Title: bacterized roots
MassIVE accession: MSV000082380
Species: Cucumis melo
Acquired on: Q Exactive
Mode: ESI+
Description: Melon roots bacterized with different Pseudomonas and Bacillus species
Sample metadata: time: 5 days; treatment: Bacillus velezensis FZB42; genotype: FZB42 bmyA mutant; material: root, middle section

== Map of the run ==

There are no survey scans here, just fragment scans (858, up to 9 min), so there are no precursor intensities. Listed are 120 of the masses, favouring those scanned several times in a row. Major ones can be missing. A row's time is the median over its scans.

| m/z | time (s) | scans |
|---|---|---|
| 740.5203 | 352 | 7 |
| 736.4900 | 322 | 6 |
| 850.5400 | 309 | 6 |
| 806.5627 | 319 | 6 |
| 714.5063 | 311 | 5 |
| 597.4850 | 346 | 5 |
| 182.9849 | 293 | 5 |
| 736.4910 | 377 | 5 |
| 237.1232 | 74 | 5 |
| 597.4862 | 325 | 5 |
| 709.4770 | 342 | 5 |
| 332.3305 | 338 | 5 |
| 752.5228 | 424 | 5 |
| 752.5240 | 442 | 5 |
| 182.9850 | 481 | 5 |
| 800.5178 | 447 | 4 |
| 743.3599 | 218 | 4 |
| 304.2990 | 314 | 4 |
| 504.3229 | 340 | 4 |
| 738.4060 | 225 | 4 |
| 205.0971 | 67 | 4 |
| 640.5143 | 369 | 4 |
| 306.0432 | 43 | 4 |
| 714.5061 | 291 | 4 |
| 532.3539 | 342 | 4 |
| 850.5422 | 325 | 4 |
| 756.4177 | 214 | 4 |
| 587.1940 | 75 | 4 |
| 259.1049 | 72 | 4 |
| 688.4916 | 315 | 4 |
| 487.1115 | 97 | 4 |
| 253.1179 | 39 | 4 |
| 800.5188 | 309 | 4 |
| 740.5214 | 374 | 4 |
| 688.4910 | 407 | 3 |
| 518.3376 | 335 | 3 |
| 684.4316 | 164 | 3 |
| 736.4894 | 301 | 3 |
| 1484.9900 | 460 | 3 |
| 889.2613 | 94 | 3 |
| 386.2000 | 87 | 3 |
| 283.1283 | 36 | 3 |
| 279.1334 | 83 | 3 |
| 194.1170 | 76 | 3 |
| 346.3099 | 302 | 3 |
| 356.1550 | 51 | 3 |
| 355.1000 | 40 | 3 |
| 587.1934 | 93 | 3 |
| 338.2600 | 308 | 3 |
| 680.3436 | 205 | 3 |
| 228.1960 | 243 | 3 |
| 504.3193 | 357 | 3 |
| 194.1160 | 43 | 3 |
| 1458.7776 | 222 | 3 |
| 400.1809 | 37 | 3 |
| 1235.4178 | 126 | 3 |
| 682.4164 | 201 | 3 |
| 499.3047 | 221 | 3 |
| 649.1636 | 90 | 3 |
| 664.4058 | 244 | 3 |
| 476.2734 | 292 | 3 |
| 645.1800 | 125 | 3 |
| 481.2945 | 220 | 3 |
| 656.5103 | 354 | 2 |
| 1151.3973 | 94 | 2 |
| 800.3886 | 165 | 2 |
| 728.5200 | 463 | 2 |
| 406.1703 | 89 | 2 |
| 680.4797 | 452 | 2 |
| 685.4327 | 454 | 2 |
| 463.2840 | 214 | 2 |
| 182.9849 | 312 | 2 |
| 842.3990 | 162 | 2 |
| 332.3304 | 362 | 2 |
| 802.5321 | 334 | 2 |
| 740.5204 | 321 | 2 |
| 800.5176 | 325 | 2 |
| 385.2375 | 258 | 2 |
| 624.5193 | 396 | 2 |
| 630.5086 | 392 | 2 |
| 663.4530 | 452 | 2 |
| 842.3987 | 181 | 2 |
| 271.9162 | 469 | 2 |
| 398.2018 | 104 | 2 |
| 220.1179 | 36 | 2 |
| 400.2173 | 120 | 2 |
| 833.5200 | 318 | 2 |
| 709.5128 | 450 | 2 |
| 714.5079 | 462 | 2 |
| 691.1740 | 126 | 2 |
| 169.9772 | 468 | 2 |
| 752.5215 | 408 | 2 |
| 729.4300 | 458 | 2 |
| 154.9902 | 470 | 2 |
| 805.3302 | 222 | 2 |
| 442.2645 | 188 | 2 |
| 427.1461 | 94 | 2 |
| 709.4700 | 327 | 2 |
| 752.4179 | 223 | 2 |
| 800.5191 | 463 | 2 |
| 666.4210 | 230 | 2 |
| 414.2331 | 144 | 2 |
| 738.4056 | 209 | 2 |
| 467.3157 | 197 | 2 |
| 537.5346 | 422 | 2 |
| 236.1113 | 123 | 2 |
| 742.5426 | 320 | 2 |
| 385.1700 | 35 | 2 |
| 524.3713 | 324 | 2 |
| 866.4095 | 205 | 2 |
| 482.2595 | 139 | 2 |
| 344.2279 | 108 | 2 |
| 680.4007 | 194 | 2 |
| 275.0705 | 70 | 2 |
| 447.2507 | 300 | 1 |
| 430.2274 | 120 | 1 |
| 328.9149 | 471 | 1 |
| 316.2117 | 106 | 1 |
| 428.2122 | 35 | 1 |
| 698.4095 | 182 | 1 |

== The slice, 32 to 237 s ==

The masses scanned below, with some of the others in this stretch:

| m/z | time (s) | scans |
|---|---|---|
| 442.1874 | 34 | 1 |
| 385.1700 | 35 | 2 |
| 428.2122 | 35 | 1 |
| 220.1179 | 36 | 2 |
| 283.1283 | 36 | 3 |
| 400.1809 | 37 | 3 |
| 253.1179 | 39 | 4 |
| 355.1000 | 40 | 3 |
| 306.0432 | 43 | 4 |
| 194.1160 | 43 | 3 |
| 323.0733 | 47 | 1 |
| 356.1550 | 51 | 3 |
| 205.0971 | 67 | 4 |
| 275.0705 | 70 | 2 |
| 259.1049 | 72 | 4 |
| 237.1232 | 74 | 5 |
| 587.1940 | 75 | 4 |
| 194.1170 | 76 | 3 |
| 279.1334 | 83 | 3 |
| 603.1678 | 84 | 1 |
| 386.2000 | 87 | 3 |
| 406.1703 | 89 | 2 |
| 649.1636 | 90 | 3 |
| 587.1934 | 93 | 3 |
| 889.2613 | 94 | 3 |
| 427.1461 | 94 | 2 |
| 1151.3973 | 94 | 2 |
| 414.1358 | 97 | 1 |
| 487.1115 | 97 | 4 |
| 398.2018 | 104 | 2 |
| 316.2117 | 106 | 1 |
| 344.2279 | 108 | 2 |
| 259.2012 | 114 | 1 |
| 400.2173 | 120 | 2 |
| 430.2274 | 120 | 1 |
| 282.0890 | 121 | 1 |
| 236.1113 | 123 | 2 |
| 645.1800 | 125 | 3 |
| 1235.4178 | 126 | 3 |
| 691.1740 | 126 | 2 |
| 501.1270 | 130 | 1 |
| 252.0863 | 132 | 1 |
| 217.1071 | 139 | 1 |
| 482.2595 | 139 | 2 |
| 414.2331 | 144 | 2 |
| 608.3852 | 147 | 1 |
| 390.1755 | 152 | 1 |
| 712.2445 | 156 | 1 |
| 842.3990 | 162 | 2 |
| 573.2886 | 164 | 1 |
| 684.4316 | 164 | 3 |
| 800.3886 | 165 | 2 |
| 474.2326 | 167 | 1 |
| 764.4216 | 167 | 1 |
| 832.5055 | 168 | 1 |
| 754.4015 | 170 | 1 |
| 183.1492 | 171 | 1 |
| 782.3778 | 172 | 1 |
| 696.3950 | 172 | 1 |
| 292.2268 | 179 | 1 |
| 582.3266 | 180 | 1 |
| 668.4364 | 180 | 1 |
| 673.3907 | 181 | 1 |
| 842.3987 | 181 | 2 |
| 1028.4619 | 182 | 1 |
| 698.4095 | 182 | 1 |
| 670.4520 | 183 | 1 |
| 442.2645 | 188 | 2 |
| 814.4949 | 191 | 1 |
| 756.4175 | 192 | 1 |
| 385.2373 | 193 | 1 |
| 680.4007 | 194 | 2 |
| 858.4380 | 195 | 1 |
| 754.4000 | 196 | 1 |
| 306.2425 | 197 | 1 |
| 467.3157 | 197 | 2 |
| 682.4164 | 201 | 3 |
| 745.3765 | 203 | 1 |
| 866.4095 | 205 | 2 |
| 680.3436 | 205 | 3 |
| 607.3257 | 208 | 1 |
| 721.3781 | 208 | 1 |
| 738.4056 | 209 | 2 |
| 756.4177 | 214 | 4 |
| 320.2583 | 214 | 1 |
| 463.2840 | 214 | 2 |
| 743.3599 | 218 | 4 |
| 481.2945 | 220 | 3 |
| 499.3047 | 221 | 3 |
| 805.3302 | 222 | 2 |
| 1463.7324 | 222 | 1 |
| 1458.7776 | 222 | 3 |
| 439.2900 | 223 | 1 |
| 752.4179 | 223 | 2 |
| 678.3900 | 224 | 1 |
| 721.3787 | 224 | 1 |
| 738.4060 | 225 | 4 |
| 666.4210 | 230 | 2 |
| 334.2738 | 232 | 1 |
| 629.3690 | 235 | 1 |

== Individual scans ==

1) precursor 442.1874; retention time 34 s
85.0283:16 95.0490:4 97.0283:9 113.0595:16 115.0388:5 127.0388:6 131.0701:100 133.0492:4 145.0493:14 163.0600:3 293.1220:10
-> Candidate ion formulas, none certain: C21H32NO7S+, score 0.19. By mass alone: 145.0493 C6H9O4+, 131.0701 C6H11O3+, 127.0388 C6H7O3+, 113.0595 C6H9O2+, 97.0283 C5H5O2+, 85.0283 C4H5O2+.

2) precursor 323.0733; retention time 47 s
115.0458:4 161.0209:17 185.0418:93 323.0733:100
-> The ion is C13H16NaO8+. Confidence 0.90.
Peak formulas, by exact mass:
161.0209 C7H6NaO3+
185.0418 C6H10NaO5+
323.0733 precursor
Candidates for C13H16O8 [M+Na]+, with the chance of each:
Benzoic acid + 1O, O-Hex, O=C(O)c1ccccc1OC1OC(CO)C(O)C(O)C1O (8%)
1-(4-Hydroxybenzoyl)glucose, O=C(OC1OC(CO)C(O)C(O)C1O)c1ccc(O)cc1 (6%)
O=C(O)c1cccc(OC2OC(CO)C(O)C(O)C2O)c1 (5%)
glucosyl salicylate, O=C(OC1OC(CO)C(O)C(O)C1O)c1ccccc1O (3%)
other (78%)

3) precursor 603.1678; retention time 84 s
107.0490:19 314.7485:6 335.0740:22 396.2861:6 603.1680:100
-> Ion C27H32NaO14+, likely [M+Na]+ of C27H32O14; structure open. Confidence 0.97.
Peak formulas, by exact mass:
107.0490 C7H7O+
335.0740 C14H16NaO8+
603.1680 precursor

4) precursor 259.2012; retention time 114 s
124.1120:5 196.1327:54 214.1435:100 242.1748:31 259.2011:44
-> The ion is C13H27N2O3+. Confidence 0.99.
Peak formulas, by exact mass:
124.1120 C8H14N+
196.1327 C11H18NO2+
214.1435 C11H20NO3+
242.1748 C13H24NO3+
259.2011 precursor

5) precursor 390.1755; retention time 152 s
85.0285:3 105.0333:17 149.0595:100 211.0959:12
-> Ion C17H28NO9+, likely [M+NH4]+ of C17H24O9; structure open. Confidence 1.00.
Peak formulas, by exact mass:
105.0333 C7H5O+
149.0595 C9H9O2+
211.0959 C11H15O4+
Candidates for C17H24O9 [M+NH4]+, with the chance of each:
O=C(OCCOCCOC1OC(CO)C(O)C(O)C1O)c1ccccc1 (in silico) (22%)
other (78%)

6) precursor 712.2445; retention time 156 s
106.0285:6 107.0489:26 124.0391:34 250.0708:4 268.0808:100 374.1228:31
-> Formula only (level 4): ion C32H42NO17+; adduct uncertain.
Peak formulas, by exact mass:
107.0489 C7H7O+
250.0708 C12H12NO5+
268.0808 C12H14NO6+
374.1228 C19H20NO7+

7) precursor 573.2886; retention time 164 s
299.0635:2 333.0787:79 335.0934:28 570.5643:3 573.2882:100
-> Ion C26H46NaO12+, likely [M+Na]+ of C26H46O12; structure open. This scan alone may not settle the call. Confidence 0.91.
Peak formulas, by exact mass:
333.0787 C11H18NaO10+
335.0934 C11H20NaO10+
573.2882 precursor

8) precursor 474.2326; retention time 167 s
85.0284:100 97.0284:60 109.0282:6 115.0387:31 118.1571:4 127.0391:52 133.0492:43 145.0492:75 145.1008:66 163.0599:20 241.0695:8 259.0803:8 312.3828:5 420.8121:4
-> Ion C22H36NO10+, likely [M+NH4]+ of C22H32O10; structure open. Confidence 0.99.
Peak formulas, by exact mass:
85.0284 C4H5O2+
97.0284 C5H5O2+
109.0282 C6H5O2+
115.0387 C5H7O3+
127.0391 C6H7O3+
133.0492 C5H9O4+
145.0492 C6H9O4+
145.1008 C11H13+
163.0599 C6H11O5+
241.0695 C11H13O6+
259.0803 C11H15O7+

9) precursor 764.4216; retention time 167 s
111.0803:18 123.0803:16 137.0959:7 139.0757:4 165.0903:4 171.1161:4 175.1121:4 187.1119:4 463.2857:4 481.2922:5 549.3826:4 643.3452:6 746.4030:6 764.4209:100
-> By mass alone: 171.1161 C13H15+, 139.0757 C8H11O2+, 137.0959 C9H13O+, 123.0803 C8H11O+, 111.0803 C7H11O+.

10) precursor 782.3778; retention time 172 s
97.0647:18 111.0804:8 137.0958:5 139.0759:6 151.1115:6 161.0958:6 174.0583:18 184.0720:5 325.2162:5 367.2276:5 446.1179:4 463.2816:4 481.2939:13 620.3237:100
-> Ion C39H60NO13S+, likely [M+H]+ of C39H59NO13S; structure open. This scan alone may not settle the call. Confidence 0.76.
Peak formulas, by exact mass:
97.0647 C6H9O+
111.0804 C7H11O+
137.0958 C9H13O+
139.0759 C8H11O2+
151.1115 C10H15O+
161.0958 C11H13O+
174.0583 C7H12NO2S+
325.2162 C22H29O2+
367.2276 C24H31O3+
463.2816 C30H39O4+
481.2939 C30H41O5+
620.3237 C33H50NO8S+

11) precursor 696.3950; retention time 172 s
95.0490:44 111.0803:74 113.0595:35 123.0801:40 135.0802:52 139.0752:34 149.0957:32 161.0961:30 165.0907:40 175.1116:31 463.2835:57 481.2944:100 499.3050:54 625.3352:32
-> Ion C36H58NO12+, likely [M+NH4]+ of C36H54O12; structure open. Confidence 0.99.
Peak formulas, by exact mass:
95.0490 C6H7O+
111.0803 C7H11O+
113.0595 C6H9O2+
123.0801 C8H11O+
135.0802 C9H11O+
139.0752 C8H11O2+
149.0957 C10H13O+
161.0961 C11H13O+
165.0907 C10H13O2+
175.1116 C12H15O+
499.3050 C30H43O6+
625.3352 C36H49O9+
Candidates for C36H54O12 [M+NH4]+, with the chance of each:
arvenin III, CC(C)(O)C=CC(=O)C(C)(O)C1C(O)CC2(C)C3CC=C4C(CC(OC5OC(CO)C(O)C(O)C5O)C(=O)C4(C)C)C3(C)C(=O)CC12C (12%)
other (88%)

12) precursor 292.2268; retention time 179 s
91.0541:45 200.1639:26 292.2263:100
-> Ion C18H30NO2+, likely [M]+ of C18H30NO2; structure open. Confidence 0.86. Class: Benzene and substituted derivatives.
Peak formulas, by exact mass:
91.0541 C7H7+
200.1639 C11H22NO2+
292.2263 precursor
Candidates, with the chance of each:
C[N+](C)(CCCCCCCCC(=O)O)Cc1ccccc1 as [M]+ (in silico) (14%)
11-(benzylamino)undecanoic acid, O=C(O)CCCCCCCCCCNCc1ccccc1 as [M+H]+ (5%)
other (81%)

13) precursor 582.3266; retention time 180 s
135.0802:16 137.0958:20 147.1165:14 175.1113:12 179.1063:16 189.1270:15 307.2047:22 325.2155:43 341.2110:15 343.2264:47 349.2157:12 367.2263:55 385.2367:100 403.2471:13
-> Tentatively CC(=O)C1C(O)CC2(C)C3CC=C4C(CC(OC5OC(CO)C(O)C(O)C5O)C(=O)C4(C)C)C3(C)C(=O)CC12C or a related isomer (C30H44O10, [M+NH4]+). Confidence 0.51.
Peak formulas, by exact mass:
135.0802 C9H11O+
137.0958 C9H13O+
147.1165 C11H15+
175.1113 C12H15O+
179.1063 C11H15O2+
189.1270 C13H17O+
307.2047 C22H27O+
325.2155 C22H29O2+
341.2110 C22H29O3+
343.2264 C22H31O3+
385.2367 C24H33O4+
403.2471 C24H35O5+
Candidates for C30H44O10 [M+NH4]+, with the chance of each:
CC(=O)C1C(O)CC2(C)C3CC=C4C(CC(OC5OC(CO)C(O)C(O)C5O)C(=O)C4(C)C)C3(C)C(=O)CC12C (39%)
other (61%)

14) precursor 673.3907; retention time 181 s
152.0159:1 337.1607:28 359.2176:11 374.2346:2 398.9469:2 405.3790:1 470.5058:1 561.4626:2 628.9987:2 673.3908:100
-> Ion C36H58NaO10+, likely [M+Na]+ of C36H58O10; structure open. Confidence 0.82. Class: Steroids and steroid derivatives.
Peak formulas, by exact mass:
337.1607 C16H26NaO6+
359.2176 C20H32NaO4+
673.3908 precursor

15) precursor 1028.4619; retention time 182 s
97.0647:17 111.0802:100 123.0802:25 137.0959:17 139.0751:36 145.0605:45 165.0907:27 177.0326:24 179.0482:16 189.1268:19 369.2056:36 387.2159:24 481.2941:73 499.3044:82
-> Ion C48H74N3O19S+, likely [M+H]+ of C48H73N3O19S; structure open. Confidence 0.73. Class: Steroids and steroid derivatives.
Peak formulas, by exact mass:
97.0647 C6H9O+
111.0802 C7H11O+
123.0802 C8H11O+
137.0959 C9H13O+
139.0751 C8H11O2+
145.0605 C5H9N2O3+
165.0907 C10H13O2+
189.1268 C13H17O+

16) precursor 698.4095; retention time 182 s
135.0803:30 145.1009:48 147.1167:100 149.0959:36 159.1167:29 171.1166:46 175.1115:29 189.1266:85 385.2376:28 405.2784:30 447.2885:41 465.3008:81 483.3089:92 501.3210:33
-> Tentatively CC(C)(O)CCC(=O)C(C)(O)C1C(O)CC2(C)C3CC=C4C(CC(OC5OC(CO)C(O)C(O)C5O)C(=O)C4(C)C)C3(C)C(=O)CC12C or a related isomer (C36H56O12, [M+NH4]+). Confidence 0.51.
Peak formulas, by exact mass:
135.0803 C9H11O+
145.1009 C11H13+
147.1167 C11H15+
149.0959 C10H13O+
159.1167 C12H15+
171.1166 C13H15+
175.1115 C12H15O+
189.1266 C13H17O+
385.2376 C24H33O4+
501.3210 C30H45O6+
Candidates for C36H56O12 [M+NH4]+, with the chance of each:
CC(C)(O)CCC(=O)C(C)(O)C1C(O)CC2(C)C3CC=C4C(CC(OC5OC(CO)C(O)C(O)C5O)C(=O)C4(C)C)C3(C)C(=O)CC12C (12%)
CC1(C)C(=O)C(OC2OC(CO)C(O)C(O)C2O)CC2C1=CCC1C2(C)C(=O)CC2(C)C(C3(C)OC(C(C)(C)O)CC3O)C(O)CC12C (3%)
other (85%)

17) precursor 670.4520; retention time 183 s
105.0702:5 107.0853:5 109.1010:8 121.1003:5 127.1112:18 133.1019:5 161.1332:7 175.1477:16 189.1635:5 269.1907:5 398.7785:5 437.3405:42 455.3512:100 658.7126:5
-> Ion C36H64NO10+, likely [M+NH4]+ of C36H60O10; structure open. Some main peaks are unassigned, so the spectrum may be mixed.

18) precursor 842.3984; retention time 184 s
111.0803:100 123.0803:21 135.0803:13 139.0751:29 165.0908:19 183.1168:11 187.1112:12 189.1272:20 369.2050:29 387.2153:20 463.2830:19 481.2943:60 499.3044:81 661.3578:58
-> Best ion formula, uncertain: C41H64NO15S+. Confidence 0.69.
Peak formulas, by exact mass:
111.0803 C7H11O+
123.0803 C8H11O+
135.0803 C9H11O+
139.0751 C8H11O2+
165.0908 C10H13O2+
183.1168 C14H15+
187.1112 C13H15O+
189.1272 C13H17O+
369.2050 C23H29O4+
387.2153 C23H31O5+
463.2830 C30H39O4+
481.2943 C30H41O5+
499.3044 C30H43O6+

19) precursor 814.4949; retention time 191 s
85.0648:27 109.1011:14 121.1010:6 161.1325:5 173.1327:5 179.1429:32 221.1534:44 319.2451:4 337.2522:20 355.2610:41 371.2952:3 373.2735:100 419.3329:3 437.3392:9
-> Ion C42H72NO14+, likely [M+NH4]+ of C42H68O14; structure open. Another ion of the same compound would help confirm this. Confidence 0.82.
Peak formulas, by exact mass:
85.0648 C5H9O+
109.1011 C8H13+
121.1010 C9H13+
161.1325 C12H17+
173.1327 C13H17+
179.1429 C12H19O+
221.1534 C14H21O2+
337.2522 C24H33O+
373.2735 C24H37O3+
437.3392 C30H45O2+

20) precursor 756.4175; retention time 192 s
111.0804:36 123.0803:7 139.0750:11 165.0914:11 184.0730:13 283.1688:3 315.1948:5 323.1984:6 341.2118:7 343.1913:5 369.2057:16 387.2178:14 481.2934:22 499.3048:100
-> Ion C38H62NO14+, likely [M+NH4]+ of C38H58O14; structure open. Confidence 0.72.
Peak formulas, by exact mass:
111.0804 C7H11O+
123.0803 C8H11O+
139.0750 C8H11O2+
165.0914 C10H13O2+
315.1948 C20H27O3+
341.2118 C22H29O3+
343.1913 C21H27O4+
369.2057 C23H29O4+
387.2178 C26H29NO2+•
499.3048 C30H43O6+
Candidates for C38H58O14 [M+NH4]+, with the chance of each:
CC(=O)OC(C)(C)C=CC(=O)C(C)(O)C1C(O)CC2(C)C3C(O)C=C4C(CC(OC5OC(CO)C(O)C(O)C5O)C(O)C4(C)C)C3(C)C(=O)CC12C (in silico) (10%)
other (90%)

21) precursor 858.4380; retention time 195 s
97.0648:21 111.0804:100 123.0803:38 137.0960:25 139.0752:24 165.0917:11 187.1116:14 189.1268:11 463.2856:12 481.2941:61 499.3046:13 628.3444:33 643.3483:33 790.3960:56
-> By mass alone: 137.0960 C9H13O+, 123.0803 C8H11O+, 111.0804 C7H11O+, 97.0648 C6H9O+.

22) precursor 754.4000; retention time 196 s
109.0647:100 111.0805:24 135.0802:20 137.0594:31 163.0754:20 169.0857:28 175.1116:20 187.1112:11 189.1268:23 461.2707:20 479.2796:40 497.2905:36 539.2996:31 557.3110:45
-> Ion C38H60NO14+, likely [M+NH4]+ of C38H56O14; structure open. Confidence 0.86.
Peak formulas, by exact mass:
109.0647 C7H9O+
111.0805 C7H11O+
135.0802 C9H11O+
137.0594 C8H9O2+
163.0754 C10H11O2+
169.0857 C9H13O3+
175.1116 C12H15O+
187.1112 C13H15O+
189.1268 C13H17O+
497.2905 C30H41O6+
557.3110 C32H45O8+

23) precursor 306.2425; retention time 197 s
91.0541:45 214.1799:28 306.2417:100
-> Ion C19H32NO2+, likely [M]+ of C19H32NO2; structure open. Confidence 0.87.
Peak formulas, by exact mass:
91.0541 C7H7+
214.1799 C12H24NO2+
306.2417 precursor
Candidates, with the chance of each:
C[N+](C)(CCCCCCCCCC(=O)O)Cc1ccccc1 as [M]+ (in silico) (16%)
O=C(O)CCCCCCCCCCCNCc1ccccc1 as [M+H]+ (in silico) (3%)
other (81%)

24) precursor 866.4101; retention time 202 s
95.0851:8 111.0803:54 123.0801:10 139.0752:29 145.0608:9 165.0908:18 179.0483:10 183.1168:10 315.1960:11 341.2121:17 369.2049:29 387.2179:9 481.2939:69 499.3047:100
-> Best ion formula, uncertain: C42H64N3O14S+. Confidence 0.61.
Peak formulas, by exact mass:
95.0851 C7H11+
111.0803 C7H11O+
123.0801 C8H11O+
139.0752 C8H11O2+
145.0608 C5H9N2O3+
165.0908 C10H13O2+
183.1168 C14H15+
315.1960 C20H27O3+
Candidates for C42H63N3O14S [M+H]+, with the chance of each:
CC(=O)OC(C)(C)C(CC(=O)C(C)(O)C1C(O)CC2(C)C3CC=C4C(CC(O)C(=O)C4(C)C)C3(C)C(=O)CC12C)SCC(NC(=O)CCC(N)C(=O)O)C(=O)NCC(=O)O (in silico) (15%)
other (85%)

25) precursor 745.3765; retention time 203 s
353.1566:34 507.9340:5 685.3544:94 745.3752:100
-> The ion is C38H58NaO13+. Confidence 0.99.
Peak formulas, by exact mass:
353.1566 C16H26NaO7+
685.3544 C36H54NaO11+
745.3752 precursor
Candidates for C38H58O13 [M+Na]+, with the chance of each:
CC(=O)OC(C)(C)C=CC(=O)C(C)(O)C1C(O)CC2(C)C3CC=C4C(CC(OC5OC(CO)C(O)C(O)C5O)C(O)C4(C)C)C3(C)C(=O)CC12C (16%)
other (84%)

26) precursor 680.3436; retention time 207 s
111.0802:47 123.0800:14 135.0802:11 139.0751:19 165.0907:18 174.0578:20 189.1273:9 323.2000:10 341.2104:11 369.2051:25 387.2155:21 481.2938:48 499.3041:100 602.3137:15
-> Best ion formula, uncertain: C35H54NO10S+. Another ion of the same compound would help confirm this. Confidence 0.74.
Peak formulas, by exact mass:
111.0802 C7H11O+
123.0800 C8H11O+
135.0802 C9H11O+
139.0751 C8H11O2+
165.0907 C10H13O2+
174.0578 C7H12NO2S+
189.1273 C13H17O+
323.2000 C22H27O2+
341.2104 C22H29O3+
369.2051 C23H29O4+
387.2155 C23H31O5+
481.2938 C30H41O5+
602.3137 C33H48NO7S+

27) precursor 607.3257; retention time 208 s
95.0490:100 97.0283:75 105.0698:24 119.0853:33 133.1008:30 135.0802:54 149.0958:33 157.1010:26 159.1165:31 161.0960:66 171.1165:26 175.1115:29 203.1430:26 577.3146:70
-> Best ion formula, uncertain: C36H47O8+. Another ion of the same compound would help confirm this. Confidence 0.89.
Peak formulas, by exact mass:
95.0490 C6H7O+
97.0283 C5H5O2+
105.0698 C8H9+
119.0853 C9H11+
133.1008 C10H13+
135.0802 C9H11O+
149.0958 C10H13O+
157.1010 C12H13+
159.1165 C12H15+
161.0960 C11H13O+
171.1165 C13H15+
175.1115 C12H15O+
203.1430 C14H19O+
577.3146 C35H45O7+

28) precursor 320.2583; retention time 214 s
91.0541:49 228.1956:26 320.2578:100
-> Ion C20H34NO2+, likely [M]+ of C20H34NO2; structure open. Confidence 0.87. Class: Benzene and substituted derivatives.
Peak formulas, by exact mass:
91.0541 C7H7+
228.1956 C13H26NO2+
320.2578 precursor
Candidates for C20H34NO2 [M]+, with the chance of each:
C[N+](C)(CCCCCCCCCCC(=O)O)Cc1ccccc1 (in silico) (18%)
other (82%)

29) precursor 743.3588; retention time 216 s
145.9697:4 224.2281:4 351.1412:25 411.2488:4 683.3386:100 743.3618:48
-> Tentatively Cucurbitacin B 2-O-beta-D-glucoside, CC(=O)OC(C)(C)C=CC(=O)C(C)(O)C1C(O)CC2(C)C3CC=C4C(CC(OC5OC(CO)C(O)C(O)C5O)C(=O)C4(C)C)C3(C)C(=O)CC12C or a related isomer (C38H56O13, [M+Na]+). Confidence 0.59. Class: Steroids and steroid derivatives. This scan alone may not settle the call.
Peak formulas, by exact mass:
351.1412 C16H24NaO7+
683.3386 C36H52NaO11+
743.3618 precursor
Candidates for C38H56O13 [M+Na]+, with the chance of each:
Cucurbitacin B 2-O-beta-D-glucoside, CC(=O)OC(C)(C)C=CC(=O)C(C)(O)C1C(O)CC2(C)C3CC=C4C(CC(OC5OC(CO)C(O)C(O)C5O)C(=O)C4(C)C)C3(C)C(=O)CC12C (13%)
CC(=O)OC(C)(C)C=CC(=O)C(C)(O)C1C(OC2OC(CO)C(O)C(O)C2O)CC2(C)C3CC=C4C(CC(O)C(=O)C4(C)C)C3(C)C(=O)CC12C (3%)
other (84%)

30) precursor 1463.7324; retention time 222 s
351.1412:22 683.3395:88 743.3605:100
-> Appears at about the same time as scan 29, and the two masses fit one molecule, C38H56O13, as [M+Na]+ there and [2M+Na]+ here. The ion is then C76H112NaO26+.

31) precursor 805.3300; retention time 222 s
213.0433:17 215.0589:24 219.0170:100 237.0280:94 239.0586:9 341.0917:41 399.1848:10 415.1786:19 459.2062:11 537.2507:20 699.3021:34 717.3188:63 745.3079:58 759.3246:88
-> Losses from the precursor: CH2O2 to 759.3246, C2H4O2 to 745.3079.

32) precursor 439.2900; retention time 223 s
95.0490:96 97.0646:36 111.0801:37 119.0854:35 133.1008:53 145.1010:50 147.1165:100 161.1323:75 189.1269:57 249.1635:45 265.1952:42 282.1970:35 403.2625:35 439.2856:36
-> By mass alone: 161.1323 C12H17+, 147.1165 C11H15+, 145.1010 C11H13+, 133.1008 C10H13+, 119.0854 C9H11+, 111.0801 C7H11O+, 97.0646 C6H9O+, 95.0490 C6H7O+.

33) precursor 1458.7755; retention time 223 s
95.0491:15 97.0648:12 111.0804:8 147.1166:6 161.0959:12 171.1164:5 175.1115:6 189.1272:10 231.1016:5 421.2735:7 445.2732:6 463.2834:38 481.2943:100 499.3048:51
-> Tentatively Cucurbitacin B 2-O-beta-D-glucoside, CC(=O)OC(C)(C)C=CC(=O)C(C)(O)C1C(O)CC2(C)C3CC=C4C(CC(OC5OC(CO)C(O)C(O)C5O)C(=O)C4(C)C)C3(C)C(=O)CC12C or a related isomer (C38H56O13, [2M+NH4]+). Another ion of the same compound would help confirm this. Confidence 0.69.
Peak formulas, by exact mass:
95.0491 C6H7O+
97.0648 C6H9O+
111.0804 C7H11O+
147.1166 C11H15+
161.0959 C11H13O+
171.1164 C13H15+
175.1115 C12H15O+
189.1272 C13H17O+
231.1016 C14H15O3+
421.2735 C28H37O3+
445.2732 C30H37O3+
463.2834 C30H39O4+
481.2943 C30H41O5+
499.3048 C30H43O6+

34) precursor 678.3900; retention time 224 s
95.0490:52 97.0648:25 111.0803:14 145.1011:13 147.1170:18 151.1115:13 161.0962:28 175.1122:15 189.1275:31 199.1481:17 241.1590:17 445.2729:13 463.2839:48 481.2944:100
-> Candidate ion formulas, none certain: C42H52N3O5+, score 0.09. By mass alone: 151.1115 C10H15O+, 147.1170 C11H15+, 145.1011 C11H13+, 111.0803 C7H11O+, 97.0648 C6H9O+, 95.0490 C6H7O+.

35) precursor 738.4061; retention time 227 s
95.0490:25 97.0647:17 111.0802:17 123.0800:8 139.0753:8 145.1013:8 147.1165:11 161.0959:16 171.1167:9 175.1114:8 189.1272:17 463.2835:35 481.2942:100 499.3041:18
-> Appears at about the same time as scan 33, and together they fit one molecule, C38H56O13, as [2M+NH4]+ there and [M+NH4]+ here. Cucurbitacin B 2-O-beta-D-glucoside, C38H56O13, [M+NH4]+, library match (level 2). SMILES CC(=O)OC(C)(C)C=CC(=O)C(C)(O)C1C(O)CC2(C)C3CC=C4C(CC(OC5OC(CO)C(O)C(O)C5O)C(=O)C4(C)C)C3(C)C(=O)CC12C Isomers are not excluded.
Peak formulas, by exact mass:
95.0490 C6H7O+
97.0647 C6H9O+
111.0802 C7H11O+
123.0800 C8H11O+
139.0753 C8H11O2+
145.1013 C11H13+
147.1165 C11H15+
161.0959 C11H13O+
171.1167 C13H15+
175.1114 C12H15O+
189.1272 C13H17O+
481.2942 C30H41O5+

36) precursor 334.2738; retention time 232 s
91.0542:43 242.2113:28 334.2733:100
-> Tentatively benzyl-(2-decoxy-2-oxoethyl)-dimethylazanium, CCCCCCCCCCOC(=O)C[N+](C)(C)Cc1ccccc1 or a related isomer (C21H36NO2, [M]+). Confidence 0.51.
Peak formulas, by exact mass:
91.0542 C7H7+
242.2113 C14H28NO2+
334.2733 precursor
Candidates, with the chance of each:
benzyl-(2-decoxy-2-oxoethyl)-dimethylazanium, CCCCCCCCCCOC(=O)C[N+](C)(C)Cc1ccccc1 as [M]+ (38%)
benzyl-dimethyl-(3-nonoxy-3-oxopropyl)azanium, CCCCCCCCCOC(=O)CC[N+](C)(C)Cc1ccccc1 as [M]+ (9%)
benzyl N-tridecylcarbamate, CCCCCCCCCCCCCNC(=O)OCc1ccccc1 as [M+H]+ (9%)
other (44%)

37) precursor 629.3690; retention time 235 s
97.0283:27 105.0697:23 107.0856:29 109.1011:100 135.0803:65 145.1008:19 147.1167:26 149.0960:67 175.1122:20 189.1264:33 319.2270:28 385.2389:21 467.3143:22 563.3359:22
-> Best ion formula, uncertain: C36H53O9+. Confidence 0.78.
Peak formulas, by exact mass:
97.0283 C5H5O2+
105.0697 C8H9+
107.0856 C8H11+
109.1011 C8H13+
135.0803 C9H11O+
145.1008 C11H13+
147.1167 C11H15+
149.0960 C10H13O+
175.1122 C12H15O+
189.1264 C13H17O+
319.2270 C20H31O3+
467.3143 C30H43O4+
563.3359 C35H47O6+

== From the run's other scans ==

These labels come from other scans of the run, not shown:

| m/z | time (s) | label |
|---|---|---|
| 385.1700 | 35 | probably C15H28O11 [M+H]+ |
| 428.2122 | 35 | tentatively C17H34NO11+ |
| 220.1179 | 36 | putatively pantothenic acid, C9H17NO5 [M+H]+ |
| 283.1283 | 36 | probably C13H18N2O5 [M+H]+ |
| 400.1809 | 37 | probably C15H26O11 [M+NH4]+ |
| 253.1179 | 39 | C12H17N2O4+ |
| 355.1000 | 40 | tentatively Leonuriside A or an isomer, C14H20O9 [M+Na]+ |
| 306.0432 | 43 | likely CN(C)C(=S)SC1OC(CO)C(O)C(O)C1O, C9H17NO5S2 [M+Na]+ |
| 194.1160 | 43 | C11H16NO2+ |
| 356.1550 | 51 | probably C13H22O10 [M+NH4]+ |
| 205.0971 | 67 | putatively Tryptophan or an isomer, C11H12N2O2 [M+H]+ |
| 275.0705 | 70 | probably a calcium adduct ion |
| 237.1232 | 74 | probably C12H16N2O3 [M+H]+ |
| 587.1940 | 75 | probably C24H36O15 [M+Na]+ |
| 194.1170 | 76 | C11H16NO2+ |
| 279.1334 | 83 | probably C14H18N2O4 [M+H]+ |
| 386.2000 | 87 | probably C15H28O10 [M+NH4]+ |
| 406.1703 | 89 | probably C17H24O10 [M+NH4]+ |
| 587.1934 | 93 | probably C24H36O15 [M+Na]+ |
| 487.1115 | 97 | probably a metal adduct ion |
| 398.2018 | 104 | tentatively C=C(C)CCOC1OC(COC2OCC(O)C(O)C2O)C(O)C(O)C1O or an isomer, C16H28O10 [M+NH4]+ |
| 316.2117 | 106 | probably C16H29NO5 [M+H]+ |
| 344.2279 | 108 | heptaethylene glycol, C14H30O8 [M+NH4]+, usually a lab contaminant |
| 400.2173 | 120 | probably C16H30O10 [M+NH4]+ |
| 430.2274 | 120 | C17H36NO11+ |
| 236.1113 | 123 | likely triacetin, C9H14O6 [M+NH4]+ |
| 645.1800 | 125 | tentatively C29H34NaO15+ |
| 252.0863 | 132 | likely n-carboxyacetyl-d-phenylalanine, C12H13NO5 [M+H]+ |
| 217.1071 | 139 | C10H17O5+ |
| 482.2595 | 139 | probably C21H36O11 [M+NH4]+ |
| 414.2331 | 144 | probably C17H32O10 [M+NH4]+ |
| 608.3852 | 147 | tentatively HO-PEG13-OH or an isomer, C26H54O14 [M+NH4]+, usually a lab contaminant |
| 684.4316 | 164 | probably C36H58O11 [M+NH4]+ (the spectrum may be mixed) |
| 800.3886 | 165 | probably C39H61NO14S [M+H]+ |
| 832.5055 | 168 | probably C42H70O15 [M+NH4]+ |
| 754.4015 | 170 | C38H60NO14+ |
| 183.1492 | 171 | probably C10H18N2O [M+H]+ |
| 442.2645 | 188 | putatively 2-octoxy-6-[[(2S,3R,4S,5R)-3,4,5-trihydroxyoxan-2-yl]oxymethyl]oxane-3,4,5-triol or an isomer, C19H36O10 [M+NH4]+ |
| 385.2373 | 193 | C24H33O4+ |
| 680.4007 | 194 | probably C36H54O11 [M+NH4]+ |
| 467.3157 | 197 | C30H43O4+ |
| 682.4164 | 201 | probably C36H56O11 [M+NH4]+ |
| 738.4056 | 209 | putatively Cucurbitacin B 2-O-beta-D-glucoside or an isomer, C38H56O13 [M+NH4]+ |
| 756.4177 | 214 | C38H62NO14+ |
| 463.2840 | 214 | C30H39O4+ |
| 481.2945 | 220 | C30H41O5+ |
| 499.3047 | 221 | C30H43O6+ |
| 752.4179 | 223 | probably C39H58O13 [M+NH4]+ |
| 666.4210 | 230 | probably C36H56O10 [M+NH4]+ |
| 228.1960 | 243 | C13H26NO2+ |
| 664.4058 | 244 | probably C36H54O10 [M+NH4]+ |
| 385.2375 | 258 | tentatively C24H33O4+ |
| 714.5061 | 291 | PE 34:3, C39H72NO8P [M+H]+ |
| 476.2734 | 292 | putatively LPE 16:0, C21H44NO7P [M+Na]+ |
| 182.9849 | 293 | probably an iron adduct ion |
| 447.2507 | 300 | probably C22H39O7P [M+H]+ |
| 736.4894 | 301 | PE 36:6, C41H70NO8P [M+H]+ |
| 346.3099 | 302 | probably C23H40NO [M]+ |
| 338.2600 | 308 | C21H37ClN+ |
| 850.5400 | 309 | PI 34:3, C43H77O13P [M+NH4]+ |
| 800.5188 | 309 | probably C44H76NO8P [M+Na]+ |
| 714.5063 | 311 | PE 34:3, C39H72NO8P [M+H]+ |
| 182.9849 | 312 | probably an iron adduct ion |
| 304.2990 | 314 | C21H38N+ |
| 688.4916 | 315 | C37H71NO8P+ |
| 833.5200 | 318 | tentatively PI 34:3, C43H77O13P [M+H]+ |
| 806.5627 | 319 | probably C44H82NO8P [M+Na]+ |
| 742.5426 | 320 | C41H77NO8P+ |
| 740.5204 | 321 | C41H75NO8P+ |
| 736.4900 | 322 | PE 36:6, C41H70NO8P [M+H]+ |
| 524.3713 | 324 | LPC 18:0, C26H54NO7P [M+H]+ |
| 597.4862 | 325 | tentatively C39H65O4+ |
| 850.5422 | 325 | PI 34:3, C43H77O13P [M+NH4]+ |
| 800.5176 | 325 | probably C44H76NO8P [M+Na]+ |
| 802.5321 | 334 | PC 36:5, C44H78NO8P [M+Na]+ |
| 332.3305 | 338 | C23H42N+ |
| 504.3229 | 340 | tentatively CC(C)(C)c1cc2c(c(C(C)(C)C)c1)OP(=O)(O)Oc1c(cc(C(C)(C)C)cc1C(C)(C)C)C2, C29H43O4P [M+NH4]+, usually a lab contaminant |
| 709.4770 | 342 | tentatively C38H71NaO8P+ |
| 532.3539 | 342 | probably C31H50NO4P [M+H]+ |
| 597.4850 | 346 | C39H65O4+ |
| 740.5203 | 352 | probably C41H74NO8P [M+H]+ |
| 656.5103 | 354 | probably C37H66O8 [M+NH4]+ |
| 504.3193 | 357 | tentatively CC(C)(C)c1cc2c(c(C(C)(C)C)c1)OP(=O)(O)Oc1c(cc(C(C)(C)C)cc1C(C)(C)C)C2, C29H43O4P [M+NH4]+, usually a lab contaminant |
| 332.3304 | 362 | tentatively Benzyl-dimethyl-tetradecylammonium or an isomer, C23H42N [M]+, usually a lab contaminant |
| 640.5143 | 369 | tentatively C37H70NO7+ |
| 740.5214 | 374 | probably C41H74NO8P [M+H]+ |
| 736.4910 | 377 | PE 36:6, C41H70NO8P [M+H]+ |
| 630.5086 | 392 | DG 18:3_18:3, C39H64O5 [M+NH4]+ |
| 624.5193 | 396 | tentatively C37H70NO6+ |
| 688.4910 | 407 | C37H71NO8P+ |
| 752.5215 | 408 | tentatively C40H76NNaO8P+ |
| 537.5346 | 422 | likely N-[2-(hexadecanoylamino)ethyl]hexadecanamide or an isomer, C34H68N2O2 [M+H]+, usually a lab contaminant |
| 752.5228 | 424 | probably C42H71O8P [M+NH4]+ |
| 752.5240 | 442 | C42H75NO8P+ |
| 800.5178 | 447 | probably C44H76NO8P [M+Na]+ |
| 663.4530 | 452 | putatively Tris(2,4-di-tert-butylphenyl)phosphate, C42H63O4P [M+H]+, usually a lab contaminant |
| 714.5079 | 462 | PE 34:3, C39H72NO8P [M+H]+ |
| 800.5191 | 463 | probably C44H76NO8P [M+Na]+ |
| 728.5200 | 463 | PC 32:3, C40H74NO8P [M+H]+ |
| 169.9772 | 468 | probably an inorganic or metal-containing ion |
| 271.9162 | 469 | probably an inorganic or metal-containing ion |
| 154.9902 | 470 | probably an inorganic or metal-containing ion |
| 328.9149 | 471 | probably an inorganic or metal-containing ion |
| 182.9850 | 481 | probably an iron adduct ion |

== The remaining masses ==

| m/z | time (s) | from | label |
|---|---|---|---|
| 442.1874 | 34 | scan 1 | unknown |
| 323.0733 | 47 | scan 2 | C13H16NaO8+ |
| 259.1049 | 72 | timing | probably [M+Na]+ of the molecule that gives 237.1232 (C12H16N2O3) |
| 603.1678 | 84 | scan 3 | probably C27H32O14 [M+Na]+ |
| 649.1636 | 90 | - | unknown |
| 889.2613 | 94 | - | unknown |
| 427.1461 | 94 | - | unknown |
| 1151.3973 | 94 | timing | probably [2M+Na]+ of the molecule that gives 587.1934 (C24H36O15) |
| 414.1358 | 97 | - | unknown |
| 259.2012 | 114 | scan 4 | C13H27N2O3+ |
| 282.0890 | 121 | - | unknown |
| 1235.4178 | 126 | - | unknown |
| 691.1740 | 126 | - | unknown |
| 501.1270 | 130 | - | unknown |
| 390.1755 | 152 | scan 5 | probably C17H24O9 [M+NH4]+ |
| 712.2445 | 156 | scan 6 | C32H42NO17+ |
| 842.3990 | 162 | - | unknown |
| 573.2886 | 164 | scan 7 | probably C26H46O12 [M+Na]+ |
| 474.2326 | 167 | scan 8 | probably C22H32O10 [M+NH4]+ |
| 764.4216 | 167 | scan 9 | unknown |
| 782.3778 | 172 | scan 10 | probably C39H59NO13S [M+H]+ |
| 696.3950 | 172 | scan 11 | probably C36H54O12 [M+NH4]+ |
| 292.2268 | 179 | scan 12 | probably C18H30NO2 [M]+ |
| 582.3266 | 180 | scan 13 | tentatively CC(=O)C1C(O)CC2(C)C3CC=C4C(CC(OC5OC(CO)C(O)C(O)C5O)C(=O)C4(C)C)C3(C)C(=O)CC12C or an isomer, C30H44O10 [M+NH4]+ |
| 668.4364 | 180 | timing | probably [M+NH4]+ of the molecule that gives 673.3907 (C36H58O10) |
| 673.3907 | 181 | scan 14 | probably C36H58O10 [M+Na]+ |
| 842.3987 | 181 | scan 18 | tentatively C41H64NO15S+ |
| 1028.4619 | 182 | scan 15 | probably C48H73N3O19S [M+H]+ |
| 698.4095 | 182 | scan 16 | tentatively CC(C)(O)CCC(=O)C(C)(O)C1C(O)CC2(C)C3CC=C4C(CC(OC5OC(CO)C(O)C(O)C5O)C(=O)C4(C)C)C3(C)C(=O)CC12C or an isomer, C36H56O12 [M+NH4]+ |
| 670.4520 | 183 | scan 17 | probably C36H60O10 [M+NH4]+ (the spectrum may be mixed) |
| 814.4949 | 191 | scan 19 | probably C42H68O14 [M+NH4]+ |
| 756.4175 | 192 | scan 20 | probably C38H58O14 [M+NH4]+ |
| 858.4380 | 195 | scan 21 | unknown |
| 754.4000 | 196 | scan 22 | probably C38H56O14 [M+NH4]+ |
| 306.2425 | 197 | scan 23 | probably C19H32NO2 [M]+ |
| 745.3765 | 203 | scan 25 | C38H58NaO13+ |
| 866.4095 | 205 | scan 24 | tentatively C42H64N3O14S+ |
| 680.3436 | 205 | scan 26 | tentatively C35H54NO10S+ |
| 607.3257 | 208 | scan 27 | tentatively C36H47O8+ |
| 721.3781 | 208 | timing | probably [M+H]+ of the molecule that gives 738.4056 (putatively Cucurbitacin B 2-O-beta-D-glucoside or an isomer) |
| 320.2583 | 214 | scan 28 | probably C20H34NO2 [M]+ |
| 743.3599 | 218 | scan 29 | tentatively Cucurbitacin B 2-O-beta-D-glucoside or an isomer, C38H56O13 [M+Na]+ |
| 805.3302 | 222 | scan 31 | unknown |
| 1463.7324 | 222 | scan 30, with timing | probably [2M+Na]+ of the molecule that gives 738.4060 (putatively Cucurbitacin B 2-O-beta-D-glucoside or an isomer) |
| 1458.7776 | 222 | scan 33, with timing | probably [2M+NH4]+ of the molecule that gives 738.4060 (putatively Cucurbitacin B 2-O-beta-D-glucoside or an isomer) |
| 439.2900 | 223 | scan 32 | unknown |
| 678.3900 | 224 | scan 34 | unknown |
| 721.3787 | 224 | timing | probably [M+H]+ of the molecule that gives 738.4060 (putatively Cucurbitacin B 2-O-beta-D-glucoside or an isomer) |
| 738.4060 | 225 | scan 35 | putatively Cucurbitacin B 2-O-beta-D-glucoside or an isomer, C38H56O13 [M+NH4]+ |
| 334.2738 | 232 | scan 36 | tentatively benzyl-(2-decoxy-2-oxoethyl)-dimethylazanium or an isomer, C21H36NO2 [M]+, usually a lab contaminant |
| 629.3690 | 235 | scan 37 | tentatively C36H53O9+ |
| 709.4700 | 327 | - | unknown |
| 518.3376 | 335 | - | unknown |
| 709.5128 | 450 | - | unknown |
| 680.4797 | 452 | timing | probably [M+NH4]+ of the molecule that gives 663.4530 (putatively Tris(2,4-di-tert-butylphenyl)phosphate), usually a lab contaminant |
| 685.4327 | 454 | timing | probably [M+Na]+ of the molecule that gives 663.4530 (putatively Tris(2,4-di-tert-butylphenyl)phosphate), usually a lab contaminant |
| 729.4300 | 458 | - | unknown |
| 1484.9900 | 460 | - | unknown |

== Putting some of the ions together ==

- At 74 s, 2 masses probably come from one molecule, C12H16N2O3: 237.1232 [M+H]+ and 259.1049 [M+Na]+.
- At 93 s, 2 masses probably come from one molecule, C24H36O15: 587.1934 [M+Na]+ and 1151.3973 [2M+Na]+.
- At 181 s, 2 masses probably come from one molecule, C36H58O10: 673.3907 [M+Na]+ and 668.4364 [M+NH4]+.
- At 209 s, 2 masses probably come from one molecule, putatively Cucurbitacin B 2-O-beta-D-glucoside or an isomer (C38H56O13): 738.4056 [M+NH4]+ and 721.3781 [M+H]+.
- At 225 s, 4 masses probably come from one molecule, putatively Cucurbitacin B 2-O-beta-D-glucoside or an isomer (C38H56O13): 738.4060 [M+NH4]+, 721.3787 [M+H]+, 1463.7324 [2M+Na]+ and 1458.7776 [2M+NH4]+.
- At 452 s, 3 masses probably come from one molecule, putatively Tris(2,4-di-tert-butylphenyl)phosphate (C42H63O4P), usually a lab contaminant: 663.4530 [M+H]+, 685.4327 [M+Na]+ and 680.4797 [M+NH4]+.